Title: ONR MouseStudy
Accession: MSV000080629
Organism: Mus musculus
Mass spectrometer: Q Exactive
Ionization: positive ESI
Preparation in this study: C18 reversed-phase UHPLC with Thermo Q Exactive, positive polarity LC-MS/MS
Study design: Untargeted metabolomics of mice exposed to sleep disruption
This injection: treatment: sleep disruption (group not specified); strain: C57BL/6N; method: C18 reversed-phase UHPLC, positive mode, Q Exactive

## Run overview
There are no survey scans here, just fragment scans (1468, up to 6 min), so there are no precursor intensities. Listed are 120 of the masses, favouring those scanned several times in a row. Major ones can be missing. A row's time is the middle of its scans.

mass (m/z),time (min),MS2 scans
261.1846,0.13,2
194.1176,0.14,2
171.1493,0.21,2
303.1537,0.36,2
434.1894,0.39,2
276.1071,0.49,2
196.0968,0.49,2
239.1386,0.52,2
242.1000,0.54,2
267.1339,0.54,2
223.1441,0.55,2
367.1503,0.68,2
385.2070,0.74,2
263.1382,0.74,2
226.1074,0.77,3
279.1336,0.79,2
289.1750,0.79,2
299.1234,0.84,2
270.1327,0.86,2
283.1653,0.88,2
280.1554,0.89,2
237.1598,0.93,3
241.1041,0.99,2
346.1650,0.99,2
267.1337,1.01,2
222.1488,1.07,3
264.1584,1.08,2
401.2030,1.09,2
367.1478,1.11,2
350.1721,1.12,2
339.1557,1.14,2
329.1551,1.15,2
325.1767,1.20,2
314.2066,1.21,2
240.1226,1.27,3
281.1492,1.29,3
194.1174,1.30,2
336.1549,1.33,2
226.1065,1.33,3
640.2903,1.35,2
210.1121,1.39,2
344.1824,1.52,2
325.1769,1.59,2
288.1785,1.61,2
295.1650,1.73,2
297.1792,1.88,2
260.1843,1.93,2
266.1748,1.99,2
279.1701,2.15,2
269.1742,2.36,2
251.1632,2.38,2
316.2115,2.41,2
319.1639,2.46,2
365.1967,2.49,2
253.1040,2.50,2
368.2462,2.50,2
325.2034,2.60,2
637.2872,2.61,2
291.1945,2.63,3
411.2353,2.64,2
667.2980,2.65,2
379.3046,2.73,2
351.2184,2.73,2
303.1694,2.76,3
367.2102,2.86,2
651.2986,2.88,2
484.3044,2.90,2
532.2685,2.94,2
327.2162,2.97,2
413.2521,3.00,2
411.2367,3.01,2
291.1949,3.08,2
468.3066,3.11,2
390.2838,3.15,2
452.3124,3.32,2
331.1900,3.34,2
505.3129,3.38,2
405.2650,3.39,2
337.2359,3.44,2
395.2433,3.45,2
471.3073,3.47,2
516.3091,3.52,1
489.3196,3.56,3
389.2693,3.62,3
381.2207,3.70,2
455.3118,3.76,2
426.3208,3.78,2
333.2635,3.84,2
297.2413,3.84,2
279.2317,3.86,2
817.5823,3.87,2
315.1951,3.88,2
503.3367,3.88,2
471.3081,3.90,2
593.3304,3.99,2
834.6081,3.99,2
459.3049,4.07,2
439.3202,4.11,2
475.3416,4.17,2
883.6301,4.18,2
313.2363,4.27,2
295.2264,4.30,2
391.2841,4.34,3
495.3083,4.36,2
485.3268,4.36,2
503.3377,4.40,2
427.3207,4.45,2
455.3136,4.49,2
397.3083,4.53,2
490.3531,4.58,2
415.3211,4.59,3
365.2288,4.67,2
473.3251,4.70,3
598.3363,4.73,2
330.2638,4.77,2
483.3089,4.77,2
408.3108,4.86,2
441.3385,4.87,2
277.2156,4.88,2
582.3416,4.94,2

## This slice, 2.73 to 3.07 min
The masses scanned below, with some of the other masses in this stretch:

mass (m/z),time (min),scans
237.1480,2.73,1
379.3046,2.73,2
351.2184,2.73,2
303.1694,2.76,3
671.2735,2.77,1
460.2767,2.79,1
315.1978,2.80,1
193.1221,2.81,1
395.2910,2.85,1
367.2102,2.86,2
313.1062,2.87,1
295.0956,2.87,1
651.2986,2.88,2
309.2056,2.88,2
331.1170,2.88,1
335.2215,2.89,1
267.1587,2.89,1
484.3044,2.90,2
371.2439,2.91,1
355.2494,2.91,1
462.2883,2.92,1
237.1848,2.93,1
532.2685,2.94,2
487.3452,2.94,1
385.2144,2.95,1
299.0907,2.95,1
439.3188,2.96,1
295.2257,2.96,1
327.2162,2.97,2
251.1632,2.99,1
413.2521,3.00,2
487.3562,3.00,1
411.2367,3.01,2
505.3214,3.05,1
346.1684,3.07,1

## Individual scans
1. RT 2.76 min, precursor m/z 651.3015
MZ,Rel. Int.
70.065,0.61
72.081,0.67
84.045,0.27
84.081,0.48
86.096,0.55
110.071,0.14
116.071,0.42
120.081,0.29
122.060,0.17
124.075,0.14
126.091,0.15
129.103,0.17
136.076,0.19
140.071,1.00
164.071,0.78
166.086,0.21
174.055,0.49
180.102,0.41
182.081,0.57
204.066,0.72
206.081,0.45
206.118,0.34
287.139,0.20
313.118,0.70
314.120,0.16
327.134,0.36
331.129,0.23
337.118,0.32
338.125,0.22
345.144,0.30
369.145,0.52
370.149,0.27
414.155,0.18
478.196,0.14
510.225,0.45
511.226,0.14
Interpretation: C34H43N4O9+; most likely C34H42N4O9 as [M+H]+. No structure assigned. A better scan would help confirm this.
Fragment ions: m/z 70.065 C4H8N+; m/z 72.081 C4H10N+; m/z 84.045 C4H6NO+; m/z 84.081 C5H10N+; m/z 86.096 C5H12N+; m/z 110.071 C5H8N3+; m/z 116.071 C5H10NO2+; m/z 120.081 C8H10N+; m/z 122.060 C7H8NO+; m/z 124.075 C7H10NO+; m/z 126.091 C7H12NO+; m/z 129.103 C6H13N2O+; m/z 136.076 C8H10NO+; m/z 140.071 C7H10NO2+; m/z 164.071 C9H10NO2+; m/z 166.086 C9H12NO2+; m/z 174.055 C10H8NO2+; m/z 180.102 C10H14NO2+; m/z 182.081 C9H12NO3+; m/z 204.066 C11H10NO3+; m/z 206.081 C11H12NO3+; m/z 206.118 C12H16NO2+; m/z 287.139 C16H19N2O3+; m/z 313.118 C17H17N2O4+; m/z 327.134 C18H19N2O4+; m/z 331.129 C17H19N2O5+; m/z 337.118 C19H17N2O4+; m/z 338.125 C16H20NO7+; m/z 345.144 C18H21N2O5+; m/z 369.145 C20H21N2O5+; m/z 370.149 C17H24NO8+; m/z 414.155 C22H24NO7+; m/z 478.196 C26H28N3O6+ loss of C8H15NO3

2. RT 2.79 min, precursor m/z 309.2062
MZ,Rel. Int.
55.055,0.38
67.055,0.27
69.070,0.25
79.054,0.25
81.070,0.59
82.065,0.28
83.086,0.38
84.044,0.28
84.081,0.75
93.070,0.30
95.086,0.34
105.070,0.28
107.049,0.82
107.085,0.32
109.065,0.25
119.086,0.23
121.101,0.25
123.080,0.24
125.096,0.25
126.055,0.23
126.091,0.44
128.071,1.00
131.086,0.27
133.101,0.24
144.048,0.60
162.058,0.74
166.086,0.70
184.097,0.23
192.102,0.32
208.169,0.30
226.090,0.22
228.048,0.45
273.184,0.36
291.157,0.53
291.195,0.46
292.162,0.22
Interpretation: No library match. No formula scored well. Neutral losses: H2O to 291.195, 2 H2O to 273.184. Small ions: 131.086 C10H11+, 125.096 C8H13O+, 119.086 C9H11+, 109.065 C7H9O+, 107.085 C8H11+, 107.049 C7H7O+, 105.070 C8H9+, 95.086 C7H11+, 93.070 C7H9+, 84.081 C5H10N+, 84.044 C4H6NO+, 83.086 C6H11+, 82.065 C5H8N+, 81.070 C6H9+, 79.054 C6H7+, 69.070 C5H9+, 67.055 C5H7+, 55.055 C4H7+. Often a marker: 84.081 (lysine or pipecolate immonium), 84.044 (glutamate or glutamine fragment); isomers are possible.

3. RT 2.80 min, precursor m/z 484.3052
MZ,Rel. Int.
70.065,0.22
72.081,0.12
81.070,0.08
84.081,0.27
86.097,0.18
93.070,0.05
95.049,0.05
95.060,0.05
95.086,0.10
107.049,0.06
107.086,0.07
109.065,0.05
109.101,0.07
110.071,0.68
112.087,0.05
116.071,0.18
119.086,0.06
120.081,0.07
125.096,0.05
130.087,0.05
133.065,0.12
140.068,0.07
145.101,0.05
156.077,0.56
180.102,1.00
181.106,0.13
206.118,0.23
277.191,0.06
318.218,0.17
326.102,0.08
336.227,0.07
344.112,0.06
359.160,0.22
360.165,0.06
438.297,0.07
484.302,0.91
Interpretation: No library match. No formula scored well. Small ions: 130.087 C6H12NO2+, 120.081 C8H10N+, 119.086 C9H11+, 116.071 C5H10NO2+, 109.101 C8H13+, 109.065 C7H9O+, 107.086 C8H11+, 107.049 C7H7O+, 95.086 C7H11+, 93.070 C7H9+, 86.097 C5H12N+, 84.081 C5H10N+, 81.070 C6H9+, 72.081 C4H10N+, 70.065 C4H8N+. Often a marker: 86.097 (leucine or isoleucine immonium), 84.081 (lysine or pipecolate immonium), 70.065 (proline immonium); isomers are possible.

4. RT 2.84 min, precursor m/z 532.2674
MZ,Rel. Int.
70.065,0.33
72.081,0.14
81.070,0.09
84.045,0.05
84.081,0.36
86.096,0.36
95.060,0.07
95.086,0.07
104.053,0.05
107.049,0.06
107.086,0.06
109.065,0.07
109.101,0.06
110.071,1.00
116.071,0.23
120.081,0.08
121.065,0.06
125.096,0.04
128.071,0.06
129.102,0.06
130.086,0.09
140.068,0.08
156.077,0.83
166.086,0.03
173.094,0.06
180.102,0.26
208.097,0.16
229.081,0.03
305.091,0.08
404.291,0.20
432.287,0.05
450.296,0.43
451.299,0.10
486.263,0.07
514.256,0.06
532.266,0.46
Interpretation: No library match. Ranked ion formulas (unconfirmed): C24H42N3O8S+, score 0.51. Top candidate: [M+H]+ of C24H41N3O8S. Assuming C24H42N3O8S+: assigned product ions: 514.256 C24H40N3O7S+, 486.263 C23H40N3O6S+, 450.296 C24H40N3O5+, 404.291 C23H38N3O3+, 208.097 C11H14NO3+, 180.102 C10H14NO2+, 156.077 C6H10N3O2+, 130.086 C6H12NO2+, 129.102 C6H13N2O+, 128.071 C6H10NO2+, 121.065 C8H9O+, 120.081 C8H10N+, 116.071 C5H10NO2+, 110.071 C5H8N3+, 109.101 C8H13+, 109.065 C7H9O+, 107.086 C8H11+, 107.049 C7H7O+, 104.053 C4H10NS+, 95.086 C7H11+, 95.060 C5H7N2+, 86.096 C5H12N+, 84.081 C5H10N+, 84.045 C4H6NO+, 81.070 C6H9+, 72.081 C4H10N+, 70.065 C4H8N+.

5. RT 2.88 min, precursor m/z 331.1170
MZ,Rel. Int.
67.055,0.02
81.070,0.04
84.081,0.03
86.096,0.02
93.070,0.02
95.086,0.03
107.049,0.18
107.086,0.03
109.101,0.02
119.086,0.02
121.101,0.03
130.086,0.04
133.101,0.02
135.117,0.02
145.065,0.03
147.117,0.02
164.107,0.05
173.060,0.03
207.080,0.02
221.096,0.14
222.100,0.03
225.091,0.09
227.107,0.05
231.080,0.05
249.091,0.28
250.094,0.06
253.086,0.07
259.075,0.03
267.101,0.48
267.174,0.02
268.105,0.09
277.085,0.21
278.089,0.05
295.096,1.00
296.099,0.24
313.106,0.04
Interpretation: C18H19O6+; most likely C18H18O6 as [M+H]+. No structure assigned.
Chance of each structure for C18H18O6 [M+H]+: O=C(O)CCc1ccc(O)c(-c2cc(CCC(=O)O)ccc2O)c1 26%; O=C(O)CCc1ccc(Oc2cc(CCC(=O)O)ccc2O)cc1 8%; other 66%
Fragment ions: m/z 81.070 C6H9+; m/z 107.049 C7H7O+; m/z 221.096 C16H13O+ loss of C2H6O5; m/z 225.091 C15H13O2+ loss of C3H6O4; m/z 227.107 C15H15O2+ loss of C3H4O4; m/z 231.080 C17H11O+; m/z 249.091 C17H13O2+; m/z 253.086 C16H13O3+ loss of C2H6O3; m/z 267.101 C17H15O3+ loss of CH2O2 + H2O; m/z 277.085 C18H13O3+ loss of 3 H2O; m/z 295.096 C18H15O4+ loss of 2 H2O; m/z 313.106 C18H17O5+ loss of H2O

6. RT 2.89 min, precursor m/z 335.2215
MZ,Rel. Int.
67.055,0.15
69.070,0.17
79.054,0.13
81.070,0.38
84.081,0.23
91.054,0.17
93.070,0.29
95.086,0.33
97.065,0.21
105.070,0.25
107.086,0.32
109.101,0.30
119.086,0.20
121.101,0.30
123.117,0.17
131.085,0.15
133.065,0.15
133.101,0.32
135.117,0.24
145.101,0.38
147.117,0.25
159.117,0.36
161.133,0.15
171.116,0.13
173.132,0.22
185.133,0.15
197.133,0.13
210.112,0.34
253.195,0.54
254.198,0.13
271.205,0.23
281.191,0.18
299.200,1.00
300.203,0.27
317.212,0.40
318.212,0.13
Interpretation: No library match. No formula scored well. Neutral losses: H2O to 317.212, 2 H2O to 299.200, 3 H2O to 281.191, CH2O2 + H2O to 271.205. Small ions: 173.132 C13H17+, 171.116 C13H15+, 161.133 C12H17+, 159.117 C12H15+, 147.117 C11H15+, 145.101 C11H13+, 135.117 C10H15+, 131.085 C10H11+, 123.117 C9H15+, 119.086 C9H11+, 109.101 C8H13+, 107.086 C8H11+, 105.070 C8H9+, 97.065 C6H9O+, 95.086 C7H11+, 93.070 C7H9+, 91.054 C7H7+, 84.081 C5H10N+, 81.070 C6H9+, 79.054 C6H7+, 69.070 C5H9+, 67.055 C5H7+. Often a marker: 91.054 (benzyl or tropylium), 84.081 (lysine or pipecolate immonium); isomers are possible.

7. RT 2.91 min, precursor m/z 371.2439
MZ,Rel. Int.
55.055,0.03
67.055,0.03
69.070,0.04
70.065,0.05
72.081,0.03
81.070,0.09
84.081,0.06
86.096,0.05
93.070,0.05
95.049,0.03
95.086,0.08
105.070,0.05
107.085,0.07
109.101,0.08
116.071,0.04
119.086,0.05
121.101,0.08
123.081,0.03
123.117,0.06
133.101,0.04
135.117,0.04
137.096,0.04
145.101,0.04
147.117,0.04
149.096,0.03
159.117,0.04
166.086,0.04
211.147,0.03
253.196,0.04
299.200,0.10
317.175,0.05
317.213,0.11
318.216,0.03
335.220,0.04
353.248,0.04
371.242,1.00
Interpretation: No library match. No formula scored well. Neutral losses: 3 H2O to 317.213. Small ions: 159.117 C12H15+, 149.096 C10H13O+, 147.117 C11H15+, 145.101 C11H13+, 137.096 C9H13O+, 135.117 C10H15+, 123.117 C9H15+, 123.081 C8H11O+, 119.086 C9H11+, 116.071 C5H10NO2+, 109.101 C8H13+, 107.085 C8H11+, 105.070 C8H9+, 95.086 C7H11+, 95.049 C6H7O+, 93.070 C7H9+, 86.096 C5H12N+, 84.081 C5H10N+, 81.070 C6H9+, 72.081 C4H10N+, 70.065 C4H8N+, 69.070 C5H9+, 67.055 C5H7+, 55.055 C4H7+. Often a marker: 86.096 (leucine or isoleucine immonium), 84.081 (lysine or pipecolate immonium), 70.065 (proline immonium); isomers are possible.

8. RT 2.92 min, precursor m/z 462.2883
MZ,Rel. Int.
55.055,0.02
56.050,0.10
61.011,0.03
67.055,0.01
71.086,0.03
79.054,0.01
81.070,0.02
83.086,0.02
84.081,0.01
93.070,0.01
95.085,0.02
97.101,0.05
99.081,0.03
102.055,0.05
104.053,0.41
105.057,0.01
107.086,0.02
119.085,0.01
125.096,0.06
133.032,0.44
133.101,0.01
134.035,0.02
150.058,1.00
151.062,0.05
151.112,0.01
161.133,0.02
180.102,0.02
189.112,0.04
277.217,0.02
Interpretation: Best ion formula, uncertain: C23H44NO6S+.
Fragment ions: m/z 56.050 C3H6N+; m/z 97.101 C7H13+; m/z 102.055 C4H8NO2+; m/z 104.053 C4H10NS+; m/z 125.096 C8H13O+; m/z 133.032 C5H9O2S+; m/z 150.058 C5H12NO2S+; m/z 189.112 C9H17O4+

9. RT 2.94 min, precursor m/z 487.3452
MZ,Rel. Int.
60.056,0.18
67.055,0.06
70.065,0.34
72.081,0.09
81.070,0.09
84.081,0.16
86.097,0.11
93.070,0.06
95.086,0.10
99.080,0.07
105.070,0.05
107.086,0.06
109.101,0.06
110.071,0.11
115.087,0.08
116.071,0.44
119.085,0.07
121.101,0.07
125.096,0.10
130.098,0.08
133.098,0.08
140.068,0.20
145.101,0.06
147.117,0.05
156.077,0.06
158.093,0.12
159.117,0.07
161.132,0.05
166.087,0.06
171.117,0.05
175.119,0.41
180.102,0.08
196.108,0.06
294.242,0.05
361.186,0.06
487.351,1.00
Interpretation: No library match. No formula scored well. Small ions: 171.117 C13H15+, 161.132 C12H17+, 159.117 C12H15+, 147.117 C11H15+, 145.101 C11H13+, 125.096 C8H13O+, 119.085 C9H11+, 116.071 C5H10NO2+, 115.087 C5H11N2O+, 109.101 C8H13+, 107.086 C8H11+, 105.070 C8H9+, 95.086 C7H11+, 93.070 C7H9+, 86.097 C5H12N+, 84.081 C5H10N+, 81.070 C6H9+, 72.081 C4H10N+, 70.065 C4H8N+, 67.055 C5H7+. Often a marker: 86.097 (leucine or isoleucine immonium), 84.081 (lysine or pipecolate immonium), 70.065 (proline immonium); isomers are possible.

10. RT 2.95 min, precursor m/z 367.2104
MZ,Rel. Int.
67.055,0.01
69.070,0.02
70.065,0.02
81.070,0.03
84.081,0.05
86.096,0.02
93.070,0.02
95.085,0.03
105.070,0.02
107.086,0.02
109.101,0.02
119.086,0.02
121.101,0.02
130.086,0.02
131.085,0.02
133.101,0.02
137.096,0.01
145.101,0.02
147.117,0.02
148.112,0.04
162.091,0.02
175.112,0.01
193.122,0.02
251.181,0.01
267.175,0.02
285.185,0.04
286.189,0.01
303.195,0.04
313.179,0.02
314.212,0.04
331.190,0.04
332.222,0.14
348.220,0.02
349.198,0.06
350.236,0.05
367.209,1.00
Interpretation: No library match. No formula scored well. Neutral losses: 2 H2O to 331.190, 3 H2O to 313.179, CH2O2 + H2O to 303.195. Small ions: 148.112 C10H14N+, 147.117 C11H15+, 145.101 C11H13+, 137.096 C9H13O+, 131.085 C10H11+, 130.086 C6H12NO2+, 119.086 C9H11+, 109.101 C8H13+, 107.086 C8H11+, 105.070 C8H9+, 95.085 C7H11+, 93.070 C7H9+, 86.096 C5H12N+, 84.081 C5H10N+, 81.070 C6H9+, 70.065 C4H8N+, 69.070 C5H9+, 67.055 C5H7+. Often a marker: 84.081 (lysine or pipecolate immonium), 70.065 (proline immonium); isomers are possible.

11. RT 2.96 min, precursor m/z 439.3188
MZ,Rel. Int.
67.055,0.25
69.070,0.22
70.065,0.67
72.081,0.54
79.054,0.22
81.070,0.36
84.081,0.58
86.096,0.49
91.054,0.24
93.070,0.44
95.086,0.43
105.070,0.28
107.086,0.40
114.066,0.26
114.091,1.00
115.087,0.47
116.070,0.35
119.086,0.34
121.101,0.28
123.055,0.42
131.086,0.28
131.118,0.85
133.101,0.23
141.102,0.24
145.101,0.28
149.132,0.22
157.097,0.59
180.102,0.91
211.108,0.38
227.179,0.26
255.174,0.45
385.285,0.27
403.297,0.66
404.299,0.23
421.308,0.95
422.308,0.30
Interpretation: C24H43N2O5+; most likely C24H42N2O5 as [M+H]+. No structure assigned.
Fragment ions: m/z 67.055 C5H7+; m/z 69.070 C5H9+; m/z 70.065 C4H8N+; m/z 72.081 C4H10N+; m/z 79.054 C6H7+; m/z 81.070 C6H9+; m/z 84.081 C5H10N+; m/z 86.096 C5H12N+; m/z 91.054 C7H7+; m/z 93.070 C7H9+; m/z 95.086 C7H11+; m/z 105.070 C8H9+; m/z 107.086 C8H11+; m/z 114.091 C6H12NO+; m/z 115.087 C5H11N2O+; m/z 116.070 C5H10NO2+; m/z 119.086 C9H11+; m/z 123.055 C6H7N2O+; m/z 131.086 C10H11+; m/z 131.118 C6H15N2O+; m/z 141.102 C7H13N2O+; m/z 145.101 C11H13+; m/z 149.132 C11H17+; m/z 157.097 C7H13N2O2+; m/z 180.102 C10H14NO2+; m/z 211.108 C10H15N2O3+; m/z 227.179 C17H23+; m/z 385.285 C24H37N2O2+ loss of 3 H2O; m/z 403.297 C24H39N2O3+ loss of 2 H2O; m/z 421.308 C24H41N2O4+ loss of H2O

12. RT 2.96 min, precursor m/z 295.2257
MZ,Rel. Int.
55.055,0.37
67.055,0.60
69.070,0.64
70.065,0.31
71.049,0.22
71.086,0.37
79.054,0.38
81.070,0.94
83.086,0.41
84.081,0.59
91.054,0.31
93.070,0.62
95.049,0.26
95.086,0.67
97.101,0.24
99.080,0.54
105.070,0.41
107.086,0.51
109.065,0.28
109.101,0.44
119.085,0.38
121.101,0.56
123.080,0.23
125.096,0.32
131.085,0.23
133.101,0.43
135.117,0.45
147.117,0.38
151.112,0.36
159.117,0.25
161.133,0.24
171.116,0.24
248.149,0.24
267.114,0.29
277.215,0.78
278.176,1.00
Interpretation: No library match. No formula scored well. Neutral losses: H2O to 277.215. Small ions: 161.133 C12H17+, 147.117 C11H15+, 135.117 C10H15+, 125.096 C8H13O+, 119.085 C9H11+, 109.101 C8H13+, 109.065 C7H9O+, 107.086 C8H11+, 105.070 C8H9+, 99.080 C6H11O+, 97.101 C7H13+, 95.086 C7H11+, 93.070 C7H9+, 91.054 C7H7+, 84.081 C5H10N+, 83.086 C6H11+, 81.070 C6H9+, 79.054 C6H7+, 71.086 C5H11+, 71.049 C4H7O+, 70.065 C4H8N+, 69.070 C5H9+, 67.055 C5H7+, 55.055 C4H7+. Often a marker: 91.054 (benzyl or tropylium), 84.081 (lysine or pipecolate immonium), 70.065 (proline immonium); isomers are possible.

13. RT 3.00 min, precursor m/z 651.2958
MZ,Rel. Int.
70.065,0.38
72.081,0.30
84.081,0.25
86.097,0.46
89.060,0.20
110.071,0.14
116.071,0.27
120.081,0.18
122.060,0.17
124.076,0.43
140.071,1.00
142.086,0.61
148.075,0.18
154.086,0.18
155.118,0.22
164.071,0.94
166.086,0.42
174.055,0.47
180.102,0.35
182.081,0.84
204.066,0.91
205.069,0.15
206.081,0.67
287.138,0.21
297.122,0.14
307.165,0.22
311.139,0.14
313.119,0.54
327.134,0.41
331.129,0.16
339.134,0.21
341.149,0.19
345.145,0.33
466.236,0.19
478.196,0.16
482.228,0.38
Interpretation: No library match. Ranked ion formulas (unconfirmed): C28H47N2O15+, score 0.24. Small ions: 142.086 C7H12NO2+, 122.060 C7H8NO+, 120.081 C8H10N+, 116.071 C5H10NO2+, 89.060 C4H9O2+, 86.097 C5H12N+, 84.081 C5H10N+, 72.081 C4H10N+, 70.065 C4H8N+. Often a marker: 120.081 (phenylalanine immonium), 89.060 (polyethylene glycol unit), 86.097 (leucine or isoleucine immonium); isomers are possible.

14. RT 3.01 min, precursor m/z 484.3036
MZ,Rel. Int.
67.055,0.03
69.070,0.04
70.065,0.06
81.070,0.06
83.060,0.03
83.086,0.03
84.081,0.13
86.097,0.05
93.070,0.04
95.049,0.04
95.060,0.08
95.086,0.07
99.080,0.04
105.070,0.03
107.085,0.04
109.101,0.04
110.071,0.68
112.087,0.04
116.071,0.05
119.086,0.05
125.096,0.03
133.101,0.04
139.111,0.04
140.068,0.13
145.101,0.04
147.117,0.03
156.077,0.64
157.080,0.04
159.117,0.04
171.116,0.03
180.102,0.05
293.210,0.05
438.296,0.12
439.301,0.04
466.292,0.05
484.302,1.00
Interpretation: Best ion formula, uncertain: C24H42N3O7+. Likely class: Carboxylic acids and derivatives. A better scan would help confirm this.
Fragment ions: m/z 67.055 C5H7+; m/z 69.070 C5H9+; m/z 70.065 C4H8N+; m/z 81.070 C6H9+; m/z 83.060 C4H7N2+; m/z 83.086 C6H11+; m/z 84.081 C5H10N+; m/z 86.097 C5H12N+; m/z 93.070 C7H9+; m/z 95.049 C6H7O+; m/z 95.060 C5H7N2+; m/z 95.086 C7H11+; m/z 99.080 C6H11O+; m/z 105.070 C8H9+; m/z 107.085 C8H11+; m/z 109.101 C8H13+; m/z 110.071 C5H8N3+; m/z 112.087 C5H10N3+; m/z 116.071 C5H10NO2+; m/z 119.086 C9H11+; m/z 125.096 C8H13O+; m/z 139.111 C9H15O+; m/z 145.101 C11H13+; m/z 147.117 C11H15+; m/z 156.077 C6H10N3O2+; m/z 159.117 C12H15+; m/z 171.116 C13H15+; m/z 180.102 C10H14NO2+; m/z 438.296 C23H40N3O5+ loss of CH2O2; m/z 466.292 C24H40N3O6+ loss of H2O; m/z 484.302 C24H42N3O7+ (precursor)

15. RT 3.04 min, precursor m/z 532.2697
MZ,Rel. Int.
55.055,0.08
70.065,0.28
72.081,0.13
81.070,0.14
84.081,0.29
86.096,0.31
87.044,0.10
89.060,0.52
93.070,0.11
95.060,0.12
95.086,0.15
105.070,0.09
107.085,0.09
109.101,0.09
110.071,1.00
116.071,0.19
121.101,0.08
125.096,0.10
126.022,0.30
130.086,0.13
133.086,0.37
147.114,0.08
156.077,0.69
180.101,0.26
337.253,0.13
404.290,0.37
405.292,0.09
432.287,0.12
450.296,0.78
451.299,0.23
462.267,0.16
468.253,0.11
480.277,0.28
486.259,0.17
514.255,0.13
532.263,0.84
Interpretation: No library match. No formula scored well. Neutral losses: CH2O2 + H2O to 468.253. Small ions: 125.096 C8H13O+, 116.071 C5H10NO2+, 109.101 C8H13+, 107.085 C8H11+, 105.070 C8H9+, 95.086 C7H11+, 95.060 C5H7N2+, 93.070 C7H9+, 89.060 C4H9O2+, 87.044 C4H7O2+, 86.096 C5H12N+, 84.081 C5H10N+, 81.070 C6H9+, 72.081 C4H10N+, 70.065 C4H8N+, 55.055 C4H7+. Often a marker: 89.060 (polyethylene glycol unit), 86.096 (leucine or isoleucine immonium), 84.081 (lysine or pipecolate immonium); isomers are possible.

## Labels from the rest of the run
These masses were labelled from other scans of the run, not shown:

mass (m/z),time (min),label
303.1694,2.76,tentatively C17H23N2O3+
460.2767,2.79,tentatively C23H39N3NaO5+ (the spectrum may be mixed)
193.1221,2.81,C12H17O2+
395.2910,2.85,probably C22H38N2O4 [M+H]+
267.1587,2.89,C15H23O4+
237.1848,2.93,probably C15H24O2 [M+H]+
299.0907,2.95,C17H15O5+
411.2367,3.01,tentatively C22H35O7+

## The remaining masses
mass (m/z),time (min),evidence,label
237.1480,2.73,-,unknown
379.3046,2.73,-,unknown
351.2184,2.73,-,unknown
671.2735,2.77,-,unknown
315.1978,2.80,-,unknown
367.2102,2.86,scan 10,unknown
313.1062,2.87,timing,probably [M+H-H2O]+ of the molecule that gives 331.1170 (C18H18O6)
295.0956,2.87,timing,probably [M+H-2H2O]+ of the molecule that gives 331.1170 (C18H18O6)
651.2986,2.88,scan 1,probably C34H42N4O9 [M+H]+
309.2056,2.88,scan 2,unknown
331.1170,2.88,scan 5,probably C18H18O6 [M+H]+
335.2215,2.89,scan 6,unknown
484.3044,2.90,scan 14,tentatively C24H42N3O7+
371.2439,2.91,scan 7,unknown
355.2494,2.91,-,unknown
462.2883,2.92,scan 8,tentatively C23H44NO6S+
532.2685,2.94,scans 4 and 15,unknown
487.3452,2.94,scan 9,unknown
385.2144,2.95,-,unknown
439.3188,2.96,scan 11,probably C24H42N2O5 [M+H]+
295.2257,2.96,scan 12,unknown
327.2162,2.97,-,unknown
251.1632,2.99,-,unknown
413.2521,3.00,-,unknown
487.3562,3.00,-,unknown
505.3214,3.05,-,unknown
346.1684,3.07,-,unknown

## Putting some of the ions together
- At 2.88 min, 3 masses probably come from one molecule, C18H18O6: 331.1170 [M+H]+, 313.1062 [M+H-H2O]+ and 295.0956 [M+H-2H2O]+.